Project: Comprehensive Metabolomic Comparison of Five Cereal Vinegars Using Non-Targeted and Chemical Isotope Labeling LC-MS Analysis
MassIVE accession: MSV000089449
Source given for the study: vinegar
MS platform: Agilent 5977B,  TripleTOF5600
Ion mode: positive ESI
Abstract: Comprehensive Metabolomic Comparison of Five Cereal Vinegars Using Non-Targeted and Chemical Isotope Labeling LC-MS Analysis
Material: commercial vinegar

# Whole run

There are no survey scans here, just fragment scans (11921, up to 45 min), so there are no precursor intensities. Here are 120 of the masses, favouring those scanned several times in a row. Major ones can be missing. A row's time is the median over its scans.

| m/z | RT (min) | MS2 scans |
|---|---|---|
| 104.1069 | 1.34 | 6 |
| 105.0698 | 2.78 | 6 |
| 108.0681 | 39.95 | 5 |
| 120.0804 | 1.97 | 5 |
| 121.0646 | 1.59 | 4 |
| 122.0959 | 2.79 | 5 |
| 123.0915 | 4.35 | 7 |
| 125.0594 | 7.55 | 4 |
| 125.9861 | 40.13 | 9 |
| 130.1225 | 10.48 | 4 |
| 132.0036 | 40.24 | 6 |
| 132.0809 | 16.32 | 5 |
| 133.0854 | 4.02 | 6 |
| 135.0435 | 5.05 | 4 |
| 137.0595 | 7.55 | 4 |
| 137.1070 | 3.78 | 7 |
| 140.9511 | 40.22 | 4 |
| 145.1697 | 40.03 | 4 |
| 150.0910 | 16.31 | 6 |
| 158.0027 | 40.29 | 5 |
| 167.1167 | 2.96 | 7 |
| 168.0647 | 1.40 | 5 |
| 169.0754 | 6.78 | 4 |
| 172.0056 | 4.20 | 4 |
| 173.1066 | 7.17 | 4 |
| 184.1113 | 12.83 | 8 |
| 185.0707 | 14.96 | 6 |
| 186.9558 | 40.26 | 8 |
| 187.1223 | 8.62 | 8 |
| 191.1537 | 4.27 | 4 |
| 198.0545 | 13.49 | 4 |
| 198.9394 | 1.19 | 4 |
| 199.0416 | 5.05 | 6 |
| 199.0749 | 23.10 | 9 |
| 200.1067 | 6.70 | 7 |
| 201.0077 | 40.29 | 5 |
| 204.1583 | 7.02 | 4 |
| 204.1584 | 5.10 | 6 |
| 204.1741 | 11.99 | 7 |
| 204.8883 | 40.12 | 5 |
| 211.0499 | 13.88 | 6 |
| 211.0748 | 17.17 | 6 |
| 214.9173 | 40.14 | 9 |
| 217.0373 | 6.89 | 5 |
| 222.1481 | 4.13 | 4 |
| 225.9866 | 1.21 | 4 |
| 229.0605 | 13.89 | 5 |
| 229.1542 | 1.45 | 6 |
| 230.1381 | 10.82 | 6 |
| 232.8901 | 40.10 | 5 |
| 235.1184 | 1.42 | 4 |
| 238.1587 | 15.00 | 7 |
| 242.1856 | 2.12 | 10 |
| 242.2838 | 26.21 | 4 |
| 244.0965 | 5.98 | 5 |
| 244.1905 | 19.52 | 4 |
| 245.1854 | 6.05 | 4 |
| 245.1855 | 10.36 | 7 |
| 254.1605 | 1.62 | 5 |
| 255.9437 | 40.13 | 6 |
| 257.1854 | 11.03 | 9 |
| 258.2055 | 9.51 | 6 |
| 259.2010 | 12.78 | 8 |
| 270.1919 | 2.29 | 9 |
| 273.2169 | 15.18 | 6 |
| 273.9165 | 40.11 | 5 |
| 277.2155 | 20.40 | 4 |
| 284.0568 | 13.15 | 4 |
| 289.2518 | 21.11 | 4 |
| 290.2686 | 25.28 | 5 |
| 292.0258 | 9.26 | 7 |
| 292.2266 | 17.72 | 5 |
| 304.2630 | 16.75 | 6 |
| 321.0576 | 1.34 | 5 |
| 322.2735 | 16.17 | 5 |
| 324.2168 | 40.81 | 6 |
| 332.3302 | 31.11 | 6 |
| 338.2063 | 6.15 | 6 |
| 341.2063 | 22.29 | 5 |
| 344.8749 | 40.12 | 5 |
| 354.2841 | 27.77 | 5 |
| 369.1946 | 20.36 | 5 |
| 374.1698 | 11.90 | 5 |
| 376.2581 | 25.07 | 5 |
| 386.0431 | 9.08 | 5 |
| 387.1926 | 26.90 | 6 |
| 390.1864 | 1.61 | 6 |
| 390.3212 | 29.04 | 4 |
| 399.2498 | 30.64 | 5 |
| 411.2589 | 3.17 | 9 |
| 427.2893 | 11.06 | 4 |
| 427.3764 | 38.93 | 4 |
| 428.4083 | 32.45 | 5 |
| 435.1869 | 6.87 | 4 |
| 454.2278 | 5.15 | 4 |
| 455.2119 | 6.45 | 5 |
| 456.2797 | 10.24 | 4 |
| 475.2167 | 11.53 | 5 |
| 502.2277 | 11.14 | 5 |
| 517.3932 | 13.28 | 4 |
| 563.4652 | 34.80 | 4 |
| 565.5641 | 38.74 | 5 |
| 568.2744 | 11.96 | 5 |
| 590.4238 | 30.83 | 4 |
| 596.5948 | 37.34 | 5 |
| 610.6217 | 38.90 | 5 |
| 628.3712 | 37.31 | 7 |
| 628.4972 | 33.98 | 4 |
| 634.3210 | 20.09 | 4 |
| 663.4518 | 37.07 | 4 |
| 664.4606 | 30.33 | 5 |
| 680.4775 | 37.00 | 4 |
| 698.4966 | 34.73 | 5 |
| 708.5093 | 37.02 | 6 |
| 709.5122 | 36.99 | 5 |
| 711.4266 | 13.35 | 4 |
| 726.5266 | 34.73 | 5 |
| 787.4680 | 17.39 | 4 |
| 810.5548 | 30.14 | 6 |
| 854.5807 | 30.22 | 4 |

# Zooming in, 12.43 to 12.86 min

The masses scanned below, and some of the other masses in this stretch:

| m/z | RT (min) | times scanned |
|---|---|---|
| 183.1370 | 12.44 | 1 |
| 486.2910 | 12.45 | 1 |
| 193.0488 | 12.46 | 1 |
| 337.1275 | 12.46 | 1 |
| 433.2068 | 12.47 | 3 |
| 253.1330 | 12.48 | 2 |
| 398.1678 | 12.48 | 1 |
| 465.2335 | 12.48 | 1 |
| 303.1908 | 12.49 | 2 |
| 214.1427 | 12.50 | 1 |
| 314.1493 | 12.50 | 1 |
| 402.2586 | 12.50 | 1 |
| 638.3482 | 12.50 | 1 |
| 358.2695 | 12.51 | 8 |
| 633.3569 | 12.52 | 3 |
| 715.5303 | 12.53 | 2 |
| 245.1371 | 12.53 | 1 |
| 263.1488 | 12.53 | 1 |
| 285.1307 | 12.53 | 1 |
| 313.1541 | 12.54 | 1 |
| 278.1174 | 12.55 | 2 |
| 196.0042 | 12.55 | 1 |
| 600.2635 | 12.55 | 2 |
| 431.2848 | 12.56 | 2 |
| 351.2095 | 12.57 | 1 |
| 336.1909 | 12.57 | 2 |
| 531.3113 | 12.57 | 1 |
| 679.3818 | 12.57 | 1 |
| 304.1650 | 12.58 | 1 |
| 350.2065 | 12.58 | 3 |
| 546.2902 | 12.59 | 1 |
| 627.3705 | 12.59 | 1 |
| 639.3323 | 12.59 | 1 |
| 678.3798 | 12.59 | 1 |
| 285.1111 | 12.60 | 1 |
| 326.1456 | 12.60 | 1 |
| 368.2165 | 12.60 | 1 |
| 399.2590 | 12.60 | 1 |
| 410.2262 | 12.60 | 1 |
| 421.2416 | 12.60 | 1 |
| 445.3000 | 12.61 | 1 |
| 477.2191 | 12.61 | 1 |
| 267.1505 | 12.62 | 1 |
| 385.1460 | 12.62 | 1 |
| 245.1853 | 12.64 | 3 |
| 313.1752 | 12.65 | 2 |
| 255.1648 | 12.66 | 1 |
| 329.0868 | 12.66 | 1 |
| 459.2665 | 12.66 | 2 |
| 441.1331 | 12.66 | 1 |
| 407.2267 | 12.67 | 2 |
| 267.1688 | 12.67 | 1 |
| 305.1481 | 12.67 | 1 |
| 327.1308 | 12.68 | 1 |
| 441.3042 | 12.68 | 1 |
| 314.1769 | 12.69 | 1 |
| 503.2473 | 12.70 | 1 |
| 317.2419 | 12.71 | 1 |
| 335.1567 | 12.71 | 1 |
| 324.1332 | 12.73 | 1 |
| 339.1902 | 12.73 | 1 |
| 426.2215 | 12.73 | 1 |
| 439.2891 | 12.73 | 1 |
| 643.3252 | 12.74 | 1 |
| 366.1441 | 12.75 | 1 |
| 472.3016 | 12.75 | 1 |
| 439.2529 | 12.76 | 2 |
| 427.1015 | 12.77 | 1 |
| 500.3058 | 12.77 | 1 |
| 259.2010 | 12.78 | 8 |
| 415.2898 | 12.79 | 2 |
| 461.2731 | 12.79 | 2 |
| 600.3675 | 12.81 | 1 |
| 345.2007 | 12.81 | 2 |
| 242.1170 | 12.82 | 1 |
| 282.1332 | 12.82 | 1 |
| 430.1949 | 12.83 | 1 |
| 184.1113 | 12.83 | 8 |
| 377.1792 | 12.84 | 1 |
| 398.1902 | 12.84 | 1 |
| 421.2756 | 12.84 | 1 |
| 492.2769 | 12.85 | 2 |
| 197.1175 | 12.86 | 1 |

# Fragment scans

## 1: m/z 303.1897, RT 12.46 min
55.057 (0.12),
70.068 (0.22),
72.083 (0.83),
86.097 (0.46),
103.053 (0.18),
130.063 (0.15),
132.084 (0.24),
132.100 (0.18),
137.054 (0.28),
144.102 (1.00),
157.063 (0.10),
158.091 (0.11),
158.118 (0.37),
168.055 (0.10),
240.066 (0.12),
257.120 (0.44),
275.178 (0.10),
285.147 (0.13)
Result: Ion formula probably C14H27N2O5+.

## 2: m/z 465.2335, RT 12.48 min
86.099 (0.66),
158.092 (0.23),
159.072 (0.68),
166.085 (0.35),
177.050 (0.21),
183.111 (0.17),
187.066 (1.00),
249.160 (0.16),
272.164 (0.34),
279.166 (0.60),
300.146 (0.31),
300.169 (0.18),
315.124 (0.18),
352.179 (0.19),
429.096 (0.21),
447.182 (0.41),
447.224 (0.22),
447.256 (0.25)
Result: Ion formula probably C22H33N4O7+. Confidence 0.53.
Peaks:
  447.224 C22H31N4O6+ (loss of H2O)
  352.179 C21H24N2O3+•
  315.124 C18H19O5+ (loss of C4H14N4O2)
  300.146 C14H22NO6+ (loss of C8H11N3O)
  279.166 C10H23N4O5+ (loss of C12H10O2)
  272.164 C17H22NO2+ (loss of C5H11N3O5)
  249.160 C14H21N2O2+
  177.050 C5H9N2O5+
  158.092 C6H12N3O2+

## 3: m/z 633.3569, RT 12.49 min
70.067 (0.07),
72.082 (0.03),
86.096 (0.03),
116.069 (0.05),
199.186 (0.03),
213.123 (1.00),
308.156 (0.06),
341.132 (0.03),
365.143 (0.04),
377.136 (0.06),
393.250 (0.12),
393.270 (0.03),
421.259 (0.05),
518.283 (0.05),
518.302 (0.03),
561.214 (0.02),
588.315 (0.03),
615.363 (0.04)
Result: Likely formula C31H48N6O8 ([M+H]+, ion C31H49N6O8+). Confidence 0.94. Class: Polypeptides.
Peaks:
  518.283 C27H40N3O7+ (loss of C4H9N3O)
  377.136 C18H21N2O7+
  308.156 C10H22N5O6+
  213.123 C10H17N2O3+
Ranked candidates for C31H48N6O8 [M+H]+:
  CCC(C)C(NC(=O)C(NC(=O)C1CCCN1C(=O)C1CCC(=O)N1)C(C)C)C(=O)N1CCCC1C(=O)N1CCCC1C(=O)O (in silico): 15%
  CC(C)CC(NC(=O)C(NC(=O)C1CCCN1C(=O)C1CCC(=O)N1)C(C)C)C(=O)N1CCCC1C(=O)N1CCCC1C(=O)O (in silico): 4%
  other: 81%

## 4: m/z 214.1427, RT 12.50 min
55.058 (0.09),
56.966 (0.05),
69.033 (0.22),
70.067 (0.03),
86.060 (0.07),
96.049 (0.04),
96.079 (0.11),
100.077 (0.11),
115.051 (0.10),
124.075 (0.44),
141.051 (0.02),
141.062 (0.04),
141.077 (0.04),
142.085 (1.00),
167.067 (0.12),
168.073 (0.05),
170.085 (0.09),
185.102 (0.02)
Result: Fragments with one fitting formula: 86.060 C4H8NO+.

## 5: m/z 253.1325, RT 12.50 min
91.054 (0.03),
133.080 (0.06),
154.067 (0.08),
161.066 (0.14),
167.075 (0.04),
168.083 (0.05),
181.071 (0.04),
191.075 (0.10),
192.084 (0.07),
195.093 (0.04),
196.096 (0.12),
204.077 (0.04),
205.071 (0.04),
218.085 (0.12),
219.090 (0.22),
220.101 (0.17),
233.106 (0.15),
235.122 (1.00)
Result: Neutral losses: H2O to 235.122. Ranked ion formulas (unconfirmed): C16H17N2O+, score 0.97. The first would be C16H16N2O as [M+H]+. If C16H17N2O+: fragment formulas: 235.122 C16H15N2+, 195.093 C13H11N2+.

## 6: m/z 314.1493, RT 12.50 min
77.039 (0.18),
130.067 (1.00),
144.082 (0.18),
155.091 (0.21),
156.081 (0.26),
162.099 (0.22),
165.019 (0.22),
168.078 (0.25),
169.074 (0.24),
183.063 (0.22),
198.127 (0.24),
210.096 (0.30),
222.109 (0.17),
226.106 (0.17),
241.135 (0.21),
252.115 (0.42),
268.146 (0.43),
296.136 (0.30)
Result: Neutral losses: CH2O2 to 268.146. Fragments with one fitting formula: 156.081 C11H10N+, 144.082 C10H10N+, 77.039 C6H5+.

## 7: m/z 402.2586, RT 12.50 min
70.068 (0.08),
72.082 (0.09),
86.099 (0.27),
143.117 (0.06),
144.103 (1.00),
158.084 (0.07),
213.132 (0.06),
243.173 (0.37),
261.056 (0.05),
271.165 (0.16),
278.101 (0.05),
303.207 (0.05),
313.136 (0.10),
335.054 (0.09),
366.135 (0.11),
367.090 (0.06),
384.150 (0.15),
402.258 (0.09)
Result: Likely formula C19H35N3O6 ([M+H]+, ion C19H36N3O6+). Confidence 0.78.
Peaks:
  402.258 C19H36N3O6+ (precursor)
  303.207 C18H27N2O2+
  271.165 C13H23N2O4+ (loss of C6H13NO2)
  243.173 C17H23O+
  144.103 C7H14NO2+
  143.117 C7H15N2O+
  72.082 C4H10N+
Ranked candidates for C19H35N3O6 [M+H]+:
  CCC(C)C(NC(=O)C(NC(=O)C(NC(=O)C(C)O)C(C)C)C(C)C)C(=O)O (in silico): 8%
  CC(C)CC(NC(=O)C(NC(=O)C(NC(=O)C(C)O)C(C)C)C(C)C)C(=O)O (in silico): 5%
  other: 87%

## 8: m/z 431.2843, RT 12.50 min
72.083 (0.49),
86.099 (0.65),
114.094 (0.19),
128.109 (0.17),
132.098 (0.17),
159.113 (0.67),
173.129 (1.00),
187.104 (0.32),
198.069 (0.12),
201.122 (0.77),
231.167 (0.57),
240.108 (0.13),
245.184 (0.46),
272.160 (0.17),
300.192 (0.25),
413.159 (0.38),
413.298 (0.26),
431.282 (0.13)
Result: Ion formula probably C20H39N4O6+.

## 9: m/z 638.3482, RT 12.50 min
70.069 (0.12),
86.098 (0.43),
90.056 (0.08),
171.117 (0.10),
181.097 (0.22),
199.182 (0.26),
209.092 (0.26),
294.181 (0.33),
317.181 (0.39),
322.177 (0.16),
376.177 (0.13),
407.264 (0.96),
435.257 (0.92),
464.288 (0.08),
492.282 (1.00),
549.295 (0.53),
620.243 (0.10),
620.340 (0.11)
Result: Neutral losses: H2O to 620.340. Fragments with one fitting formula: 171.117 C13H15+, 90.056 C3H8NO2+, 86.098 C5H12N+. Possible markers: 86.098 (leucine or isoleucine immonium).

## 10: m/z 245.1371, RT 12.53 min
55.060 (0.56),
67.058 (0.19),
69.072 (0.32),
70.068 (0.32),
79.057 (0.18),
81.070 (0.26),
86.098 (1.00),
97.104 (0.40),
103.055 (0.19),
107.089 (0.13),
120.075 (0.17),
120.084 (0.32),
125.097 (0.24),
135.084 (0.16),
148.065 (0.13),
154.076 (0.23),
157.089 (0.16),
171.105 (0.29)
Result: Neutral losses: C3H9NO2 to 154.076. Fragments with one fitting formula: 103.055 C8H7+, 81.070 C6H9+.

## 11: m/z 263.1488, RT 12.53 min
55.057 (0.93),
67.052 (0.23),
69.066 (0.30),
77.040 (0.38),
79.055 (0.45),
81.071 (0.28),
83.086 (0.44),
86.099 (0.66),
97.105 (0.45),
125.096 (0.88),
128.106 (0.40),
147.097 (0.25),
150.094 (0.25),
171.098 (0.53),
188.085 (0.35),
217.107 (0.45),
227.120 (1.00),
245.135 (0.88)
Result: Likely formula C12H22O6 ([M+H]+, ion C12H23O6+). Much of the strong signal is not assigned to this ion.

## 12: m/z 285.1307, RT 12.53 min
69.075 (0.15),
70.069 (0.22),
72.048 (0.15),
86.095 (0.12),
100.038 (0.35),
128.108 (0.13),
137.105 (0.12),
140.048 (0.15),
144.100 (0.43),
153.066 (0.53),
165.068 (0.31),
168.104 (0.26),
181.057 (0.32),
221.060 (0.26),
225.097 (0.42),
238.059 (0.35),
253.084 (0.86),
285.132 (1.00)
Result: Appears at about the same time as scan 11, and the two masses fit one molecule, C12H22O6, as [M+H]+ there and [M+Na]+ here. Without that clue: Fragments with one fitting formula: 86.095 C5H12N+.

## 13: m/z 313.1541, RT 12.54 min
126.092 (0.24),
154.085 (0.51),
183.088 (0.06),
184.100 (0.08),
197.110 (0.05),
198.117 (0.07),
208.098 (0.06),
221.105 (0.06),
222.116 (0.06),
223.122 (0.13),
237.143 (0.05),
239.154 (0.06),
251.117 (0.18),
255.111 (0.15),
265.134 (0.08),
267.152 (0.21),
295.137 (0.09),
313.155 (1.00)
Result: Neutral losses: C2H2O3 to 239.154. Fragments with one fitting formula: 126.092 C7H12NO+.

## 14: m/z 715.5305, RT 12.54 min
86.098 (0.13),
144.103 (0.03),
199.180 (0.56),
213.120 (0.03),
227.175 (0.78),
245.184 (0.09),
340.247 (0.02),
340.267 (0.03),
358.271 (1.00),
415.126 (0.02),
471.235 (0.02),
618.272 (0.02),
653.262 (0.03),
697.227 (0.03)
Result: The ion is C36H71N6O8+. Confidence 0.97.
Peaks:
  358.271 C18H36N3O4+
  227.175 C12H23N2O2+
  199.180 C11H23N2O+

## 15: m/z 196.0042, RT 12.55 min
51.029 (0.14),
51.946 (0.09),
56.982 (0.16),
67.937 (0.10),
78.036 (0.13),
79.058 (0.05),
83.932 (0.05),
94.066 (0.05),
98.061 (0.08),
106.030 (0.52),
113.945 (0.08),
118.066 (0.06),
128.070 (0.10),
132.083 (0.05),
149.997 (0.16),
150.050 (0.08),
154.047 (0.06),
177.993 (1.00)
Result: Neutral losses: H2O to 177.993.

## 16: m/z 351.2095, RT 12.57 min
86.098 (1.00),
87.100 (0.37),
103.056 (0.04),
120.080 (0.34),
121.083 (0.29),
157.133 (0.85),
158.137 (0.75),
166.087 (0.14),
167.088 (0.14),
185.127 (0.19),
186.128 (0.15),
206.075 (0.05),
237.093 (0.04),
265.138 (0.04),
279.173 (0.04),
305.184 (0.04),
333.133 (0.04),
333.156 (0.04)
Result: Tentatively Ile-Ala-Phe, CCC(C)C(N)C(=O)NC(C)C(=O)NC(Cc1ccccc1)C(=O)O or a related isomer (C18H27N3O4, [M+H]+). Confidence 0.64. Class: Polypeptides. What was isolated is the M+1 isotope of that ion.

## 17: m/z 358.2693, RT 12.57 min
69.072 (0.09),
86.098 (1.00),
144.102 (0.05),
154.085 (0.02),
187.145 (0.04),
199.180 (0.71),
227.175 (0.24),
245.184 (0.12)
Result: Likely formula C18H35N3O4 ([M+H]+, ion C18H36N3O4+). Confidence 0.98.
Peaks:
  227.175 C12H23N2O2+ (loss of C6H13NO2)
  199.180 C11H23N2O+ (loss of C7H13NO3)
  144.102 C7H14NO2+
  86.098 C5H12N+
Ranked candidates for C18H35N3O4 [M+H]+:
  Leu-leu-leu, CC(C)CC(N)C(=O)NC(CC(C)C)C(=O)NC(CC(C)C)C(=O)O: 15%
  Ile-Ile-Ile, CCC(C)C(N)C(=O)NC(C(=O)NC(C(=O)O)C(C)CC)C(C)CC: 4%
  other: 81%

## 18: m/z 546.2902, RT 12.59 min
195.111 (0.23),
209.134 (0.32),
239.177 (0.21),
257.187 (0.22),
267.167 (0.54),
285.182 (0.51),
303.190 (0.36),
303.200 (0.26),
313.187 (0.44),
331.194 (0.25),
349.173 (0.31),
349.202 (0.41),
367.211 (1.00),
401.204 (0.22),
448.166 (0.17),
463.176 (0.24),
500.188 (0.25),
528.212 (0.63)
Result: The ion is C26H44NO11+.

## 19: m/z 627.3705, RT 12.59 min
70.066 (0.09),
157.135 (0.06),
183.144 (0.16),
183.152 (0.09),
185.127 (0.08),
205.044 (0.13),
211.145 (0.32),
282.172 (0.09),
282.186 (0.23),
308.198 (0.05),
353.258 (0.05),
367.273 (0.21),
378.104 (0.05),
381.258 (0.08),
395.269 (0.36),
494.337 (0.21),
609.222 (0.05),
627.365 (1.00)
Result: Fragments with one fitting formula: 157.135 C8H17N2O+, 70.066 C4H8N+. Possible markers: 70.066 (proline immonium).

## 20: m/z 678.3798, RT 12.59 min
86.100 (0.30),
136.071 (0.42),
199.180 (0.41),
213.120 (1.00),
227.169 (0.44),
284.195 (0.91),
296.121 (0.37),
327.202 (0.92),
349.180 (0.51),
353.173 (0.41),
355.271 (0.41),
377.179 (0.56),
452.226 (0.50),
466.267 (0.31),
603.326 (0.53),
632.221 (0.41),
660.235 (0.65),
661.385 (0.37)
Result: Likely formula C32H51N7O9 ([M+H]+, ion C32H52N7O9+). Confidence 0.91. Class: Polypeptides. A better scan would help confirm this.
Peaks:
  466.267 C22H36N5O6+
  355.271 C18H35N4O3+
  349.180 C23H25O3+
  296.121 C8H18N5O7+
  213.120 C5H17N4O5+
  199.180 C11H23N2O+
  136.071 C3H10N3O3+

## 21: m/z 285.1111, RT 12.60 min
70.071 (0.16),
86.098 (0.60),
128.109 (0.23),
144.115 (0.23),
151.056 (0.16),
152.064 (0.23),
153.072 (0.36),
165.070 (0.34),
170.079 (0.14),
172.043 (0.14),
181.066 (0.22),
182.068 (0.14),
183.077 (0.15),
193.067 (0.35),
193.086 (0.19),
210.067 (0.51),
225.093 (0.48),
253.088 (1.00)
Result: Likely formula C17H16O4 ([M+H]+, ion C17H17O4+).

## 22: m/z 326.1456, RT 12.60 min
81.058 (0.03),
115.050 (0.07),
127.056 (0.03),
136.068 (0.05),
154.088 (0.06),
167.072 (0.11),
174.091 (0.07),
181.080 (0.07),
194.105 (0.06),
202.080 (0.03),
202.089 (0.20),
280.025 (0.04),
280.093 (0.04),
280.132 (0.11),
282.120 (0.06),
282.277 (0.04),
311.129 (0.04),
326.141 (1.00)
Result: Neutral losses: C5H8O4 to 194.105.

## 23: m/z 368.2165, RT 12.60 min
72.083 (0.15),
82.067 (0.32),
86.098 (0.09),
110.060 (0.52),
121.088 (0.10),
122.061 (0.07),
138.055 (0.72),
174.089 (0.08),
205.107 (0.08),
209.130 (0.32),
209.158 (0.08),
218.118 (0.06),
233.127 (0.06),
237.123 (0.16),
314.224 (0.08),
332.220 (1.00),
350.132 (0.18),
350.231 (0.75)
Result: Ion formula probably C18H30N3O5+. This ion alone may not settle the call.

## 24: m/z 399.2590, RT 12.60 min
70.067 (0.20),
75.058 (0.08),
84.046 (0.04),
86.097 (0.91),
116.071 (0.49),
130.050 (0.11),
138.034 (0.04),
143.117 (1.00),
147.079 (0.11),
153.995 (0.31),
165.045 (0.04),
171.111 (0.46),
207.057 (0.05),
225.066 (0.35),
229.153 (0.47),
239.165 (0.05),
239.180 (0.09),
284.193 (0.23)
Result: Tentatively CCC(C)C(NC(=O)C1CCCN1C(=O)C(NC(=O)C(C)N)C(C)C)C(=O)O or a related isomer (C19H34N4O5, [M+H]+). A better scan would help confirm this. Confidence 0.52.
Peaks:
  239.165 C14H23O3+ (loss of C5H12N4O2)
  147.079 C8H9N3+•
  143.117 C7H15N2O+
  130.050 C5H8NO3+
  116.071 C5H10NO2+
  86.097 C5H12N+
Ranked candidates for C19H34N4O5 [M+H]+:
  CCC(C)C(NC(=O)C1CCCN1C(=O)C(NC(=O)C(C)N)C(C)C)C(=O)O: 32%
  CC(C)CC(NC(=O)C1CCCN1C(=O)C(NC(=O)C(C)N)C(C)C)C(=O)O (in silico): 3%
  other: 65%

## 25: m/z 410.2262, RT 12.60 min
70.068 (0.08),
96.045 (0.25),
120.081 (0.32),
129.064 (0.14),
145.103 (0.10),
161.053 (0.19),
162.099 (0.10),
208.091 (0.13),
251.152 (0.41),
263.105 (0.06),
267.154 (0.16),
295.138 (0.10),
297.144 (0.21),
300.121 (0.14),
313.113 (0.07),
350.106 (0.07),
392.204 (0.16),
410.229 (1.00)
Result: Fragments with one fitting formula: 120.081 C8H10N+. Possible markers: 120.081 (phenylalanine immonium).

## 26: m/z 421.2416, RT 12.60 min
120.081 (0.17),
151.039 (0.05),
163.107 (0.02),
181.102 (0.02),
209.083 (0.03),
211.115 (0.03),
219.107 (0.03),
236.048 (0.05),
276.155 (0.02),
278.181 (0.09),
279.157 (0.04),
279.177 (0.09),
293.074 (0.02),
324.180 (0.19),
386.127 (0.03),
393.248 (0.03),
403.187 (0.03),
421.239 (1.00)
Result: Neutral losses: CO to 393.248. Fragments with one fitting formula: 120.081 C8H10N+. Possible markers: 120.081 (phenylalanine immonium).

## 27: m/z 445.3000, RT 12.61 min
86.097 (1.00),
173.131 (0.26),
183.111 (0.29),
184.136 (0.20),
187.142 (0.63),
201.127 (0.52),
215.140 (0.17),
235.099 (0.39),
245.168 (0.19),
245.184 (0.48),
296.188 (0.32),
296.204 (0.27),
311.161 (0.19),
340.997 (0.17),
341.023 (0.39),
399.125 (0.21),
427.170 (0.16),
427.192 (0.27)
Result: Fragments with one fitting formula: 86.097 C5H12N+. Possible markers: 86.097 (leucine or isoleucine immonium).

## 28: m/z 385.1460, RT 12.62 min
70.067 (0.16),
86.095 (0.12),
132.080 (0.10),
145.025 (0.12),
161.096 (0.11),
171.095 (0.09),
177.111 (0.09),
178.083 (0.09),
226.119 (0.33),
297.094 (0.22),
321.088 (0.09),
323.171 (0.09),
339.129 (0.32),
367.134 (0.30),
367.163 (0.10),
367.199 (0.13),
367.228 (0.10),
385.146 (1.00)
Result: No annotation.

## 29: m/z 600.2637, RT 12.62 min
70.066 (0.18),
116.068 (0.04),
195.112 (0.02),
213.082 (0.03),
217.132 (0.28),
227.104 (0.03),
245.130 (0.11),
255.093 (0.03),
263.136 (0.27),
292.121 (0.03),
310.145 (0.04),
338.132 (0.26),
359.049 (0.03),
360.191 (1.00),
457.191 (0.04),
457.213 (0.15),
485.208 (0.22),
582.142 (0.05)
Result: Likely formula C29H37N5O9 ([M+H]+, ion C29H38N5O9+). Confidence 0.96. Class: Polypeptides.
Peaks:
  457.213 C28H29N2O4+
  338.132 C10H20N5O8+
  310.145 C19H20NO3+
  263.136 C9H19N4O5+
  245.130 C14H17N2O2+
Ranked candidates for C29H37N5O9 [M+H]+:
  O=C(O)CCC(NC(=O)C1CCC(=O)N1)C(=O)N1CCCC1C(=O)NC(Cc1ccccc1)C(=O)N1CCCC1C(=O)O (in silico): 13%
  other: 87%

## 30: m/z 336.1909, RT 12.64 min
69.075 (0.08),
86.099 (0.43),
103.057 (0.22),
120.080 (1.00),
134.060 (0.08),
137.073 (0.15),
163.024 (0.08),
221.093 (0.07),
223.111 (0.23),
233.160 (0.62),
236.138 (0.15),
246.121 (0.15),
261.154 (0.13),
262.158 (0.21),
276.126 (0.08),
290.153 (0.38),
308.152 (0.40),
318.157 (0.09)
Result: Likely formula C17H25N3O4 ([M+H]+, ion C17H26N3O4+).

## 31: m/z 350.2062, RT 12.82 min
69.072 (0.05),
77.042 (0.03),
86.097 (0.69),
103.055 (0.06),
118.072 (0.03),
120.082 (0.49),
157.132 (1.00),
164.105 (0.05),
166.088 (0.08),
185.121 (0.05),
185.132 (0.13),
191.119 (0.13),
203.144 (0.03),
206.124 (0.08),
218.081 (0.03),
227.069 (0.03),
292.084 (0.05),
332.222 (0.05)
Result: Likely formula C18H27N3O4 ([M+H]+, ion C18H28N3O4+). A better scan would help confirm this. Confidence 0.87.
Peaks:
  191.119 C11H15N2O+ (loss of C7H13NO3)
  185.132 C14H17+ (loss of C4H11N3O4)
  120.082 C8H10N+
  86.097 C5H12N+
Ranked candidates for C18H27N3O4 [M+H]+:
  Phe-Ala-Ile, CCC(C)C(NC(=O)C(C)NC(=O)C(N)Cc1ccccc1)C(=O)O: 29%
  Ala-Phe-Ile, CCC(C)C(NC(=O)C(Cc1ccccc1)NC(=O)C(C)N)C(=O)O: 6%
  Ala-Phe-Leu, CC(C)CC(NC(=O)C(Cc1ccccc1)NC(=O)C(C)N)C(=O)O: 6%
  Phe-Ile-Ala, CCC(C)C(NC(=O)C(N)Cc1ccccc1)C(=O)NC(C)C(=O)O: 5%
  other: 54%

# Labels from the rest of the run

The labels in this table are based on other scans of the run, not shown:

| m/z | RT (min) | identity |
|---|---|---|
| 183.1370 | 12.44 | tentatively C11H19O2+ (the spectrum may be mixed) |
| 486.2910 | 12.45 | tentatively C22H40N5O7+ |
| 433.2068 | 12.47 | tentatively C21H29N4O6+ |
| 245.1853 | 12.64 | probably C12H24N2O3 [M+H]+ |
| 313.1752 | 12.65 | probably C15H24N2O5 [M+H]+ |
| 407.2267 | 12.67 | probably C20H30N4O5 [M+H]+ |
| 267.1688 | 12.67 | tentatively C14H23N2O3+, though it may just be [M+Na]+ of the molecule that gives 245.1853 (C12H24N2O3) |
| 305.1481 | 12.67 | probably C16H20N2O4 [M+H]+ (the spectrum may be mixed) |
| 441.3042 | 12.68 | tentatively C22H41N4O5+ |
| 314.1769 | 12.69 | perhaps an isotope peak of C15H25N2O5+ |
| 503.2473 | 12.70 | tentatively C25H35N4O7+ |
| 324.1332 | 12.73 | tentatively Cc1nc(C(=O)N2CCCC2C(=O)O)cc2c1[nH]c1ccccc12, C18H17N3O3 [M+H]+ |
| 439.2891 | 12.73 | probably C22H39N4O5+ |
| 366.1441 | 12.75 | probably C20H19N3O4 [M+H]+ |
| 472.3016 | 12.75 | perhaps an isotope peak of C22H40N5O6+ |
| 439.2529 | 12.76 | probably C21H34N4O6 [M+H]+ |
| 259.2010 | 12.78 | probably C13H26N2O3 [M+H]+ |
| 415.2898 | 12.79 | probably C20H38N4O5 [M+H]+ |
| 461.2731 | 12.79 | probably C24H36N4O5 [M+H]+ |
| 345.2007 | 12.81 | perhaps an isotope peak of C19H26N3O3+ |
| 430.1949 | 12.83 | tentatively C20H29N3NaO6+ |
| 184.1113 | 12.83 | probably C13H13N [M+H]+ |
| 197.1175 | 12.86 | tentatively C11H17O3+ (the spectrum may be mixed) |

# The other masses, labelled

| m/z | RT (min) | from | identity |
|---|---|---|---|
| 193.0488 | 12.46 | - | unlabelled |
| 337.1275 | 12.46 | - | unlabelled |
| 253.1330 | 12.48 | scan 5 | unlabelled |
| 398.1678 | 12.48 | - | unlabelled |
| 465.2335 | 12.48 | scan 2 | tentatively C22H33N4O7+ |
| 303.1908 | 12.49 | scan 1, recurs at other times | tentatively C14H27N2O5+ (perhaps background, or a peak's tail) |
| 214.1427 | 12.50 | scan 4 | unlabelled |
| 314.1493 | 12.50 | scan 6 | unlabelled |
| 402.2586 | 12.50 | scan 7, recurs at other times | probably C19H35N3O6 [M+H]+ (perhaps background, or a peak's tail) |
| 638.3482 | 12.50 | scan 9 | unlabelled |
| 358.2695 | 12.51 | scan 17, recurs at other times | probably C18H35N3O4 [M+H]+ (perhaps background, or a peak's tail) |
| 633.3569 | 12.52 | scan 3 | probably C31H48N6O8 [M+H]+ |
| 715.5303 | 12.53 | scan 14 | C36H71N6O8+ |
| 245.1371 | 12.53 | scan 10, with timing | probably [M+H-H2O]+ of the molecule that gives 263.1488 (C12H22O6) |
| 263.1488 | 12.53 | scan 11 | probably C12H22O6 [M+H]+ (the spectrum may be mixed) |
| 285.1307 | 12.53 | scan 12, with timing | probably [M+Na]+ of the molecule that gives 263.1488 (C12H22O6) |
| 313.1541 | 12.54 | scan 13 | unlabelled |
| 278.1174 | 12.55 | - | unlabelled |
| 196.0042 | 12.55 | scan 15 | unlabelled |
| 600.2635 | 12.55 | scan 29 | probably C29H37N5O9 [M+H]+ |
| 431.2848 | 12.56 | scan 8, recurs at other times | tentatively C20H39N4O6+ (perhaps background, or a peak's tail) |
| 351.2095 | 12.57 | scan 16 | perhaps an isotope peak of C18H28N3O4+ |
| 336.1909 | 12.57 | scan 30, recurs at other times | probably C17H25N3O4 [M+H]+ (perhaps background, or a peak's tail) |
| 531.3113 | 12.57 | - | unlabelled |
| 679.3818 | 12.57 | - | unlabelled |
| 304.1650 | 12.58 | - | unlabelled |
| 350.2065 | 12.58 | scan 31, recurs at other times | probably C18H27N3O4 [M+H]+ (perhaps background, or a peak's tail) |
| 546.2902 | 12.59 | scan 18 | probably C26H44NO11+ |
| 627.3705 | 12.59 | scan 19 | unlabelled |
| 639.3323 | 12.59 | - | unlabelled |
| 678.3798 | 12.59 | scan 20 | probably C32H51N7O9 [M+H]+ |
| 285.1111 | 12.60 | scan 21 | probably C17H16O4 [M+H]+ |
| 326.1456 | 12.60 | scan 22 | unlabelled |
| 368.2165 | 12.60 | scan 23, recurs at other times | tentatively C18H30N3O5+ (perhaps background, or a peak's tail) |
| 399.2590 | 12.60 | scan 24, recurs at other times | tentatively CCC(C)C(NC(=O)C1CCCN1C(=O)C(NC(=O)C(C)N)C(C)C)C(=O)O or an isomer, C19H34N4O5 [M+H]+ (perhaps background, or a peak's tail) |
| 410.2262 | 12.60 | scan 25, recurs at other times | unlabelled (perhaps background, or a peak's tail) |
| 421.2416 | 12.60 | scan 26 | unlabelled |
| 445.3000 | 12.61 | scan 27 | unlabelled |
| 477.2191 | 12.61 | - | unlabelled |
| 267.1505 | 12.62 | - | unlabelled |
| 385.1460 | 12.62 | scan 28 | unlabelled |
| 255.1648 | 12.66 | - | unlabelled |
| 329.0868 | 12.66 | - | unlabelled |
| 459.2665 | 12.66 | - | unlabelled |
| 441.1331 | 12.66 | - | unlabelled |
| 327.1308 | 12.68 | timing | probably [M+Na]+ of the molecule that gives 305.1481 (C16H20N2O4) |
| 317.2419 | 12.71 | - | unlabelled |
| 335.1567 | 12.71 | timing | probably [M+Na]+ of the molecule that gives 313.1752 (C15H24N2O5) |
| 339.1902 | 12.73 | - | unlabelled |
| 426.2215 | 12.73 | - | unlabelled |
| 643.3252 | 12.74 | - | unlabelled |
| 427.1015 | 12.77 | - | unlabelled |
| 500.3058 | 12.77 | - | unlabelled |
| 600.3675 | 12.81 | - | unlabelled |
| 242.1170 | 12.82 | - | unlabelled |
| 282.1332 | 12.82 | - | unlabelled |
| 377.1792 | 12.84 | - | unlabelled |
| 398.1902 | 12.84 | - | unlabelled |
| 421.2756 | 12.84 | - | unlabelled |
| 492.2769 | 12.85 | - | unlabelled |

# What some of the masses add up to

- At 12.53 min, 3 masses probably come from one molecule, C12H22O6: 263.1488 [M+H]+, 285.1307 [M+Na]+ and 245.1371 [M+H-H2O]+.
- At 12.65 min, 2 masses probably come from one molecule, C15H24N2O5: 313.1752 [M+H]+ and 335.1567 [M+Na]+.
- At 12.67 min, 2 masses probably come from one molecule, C16H20N2O4: 305.1481 [M+H]+ and 327.1308 [M+Na]+.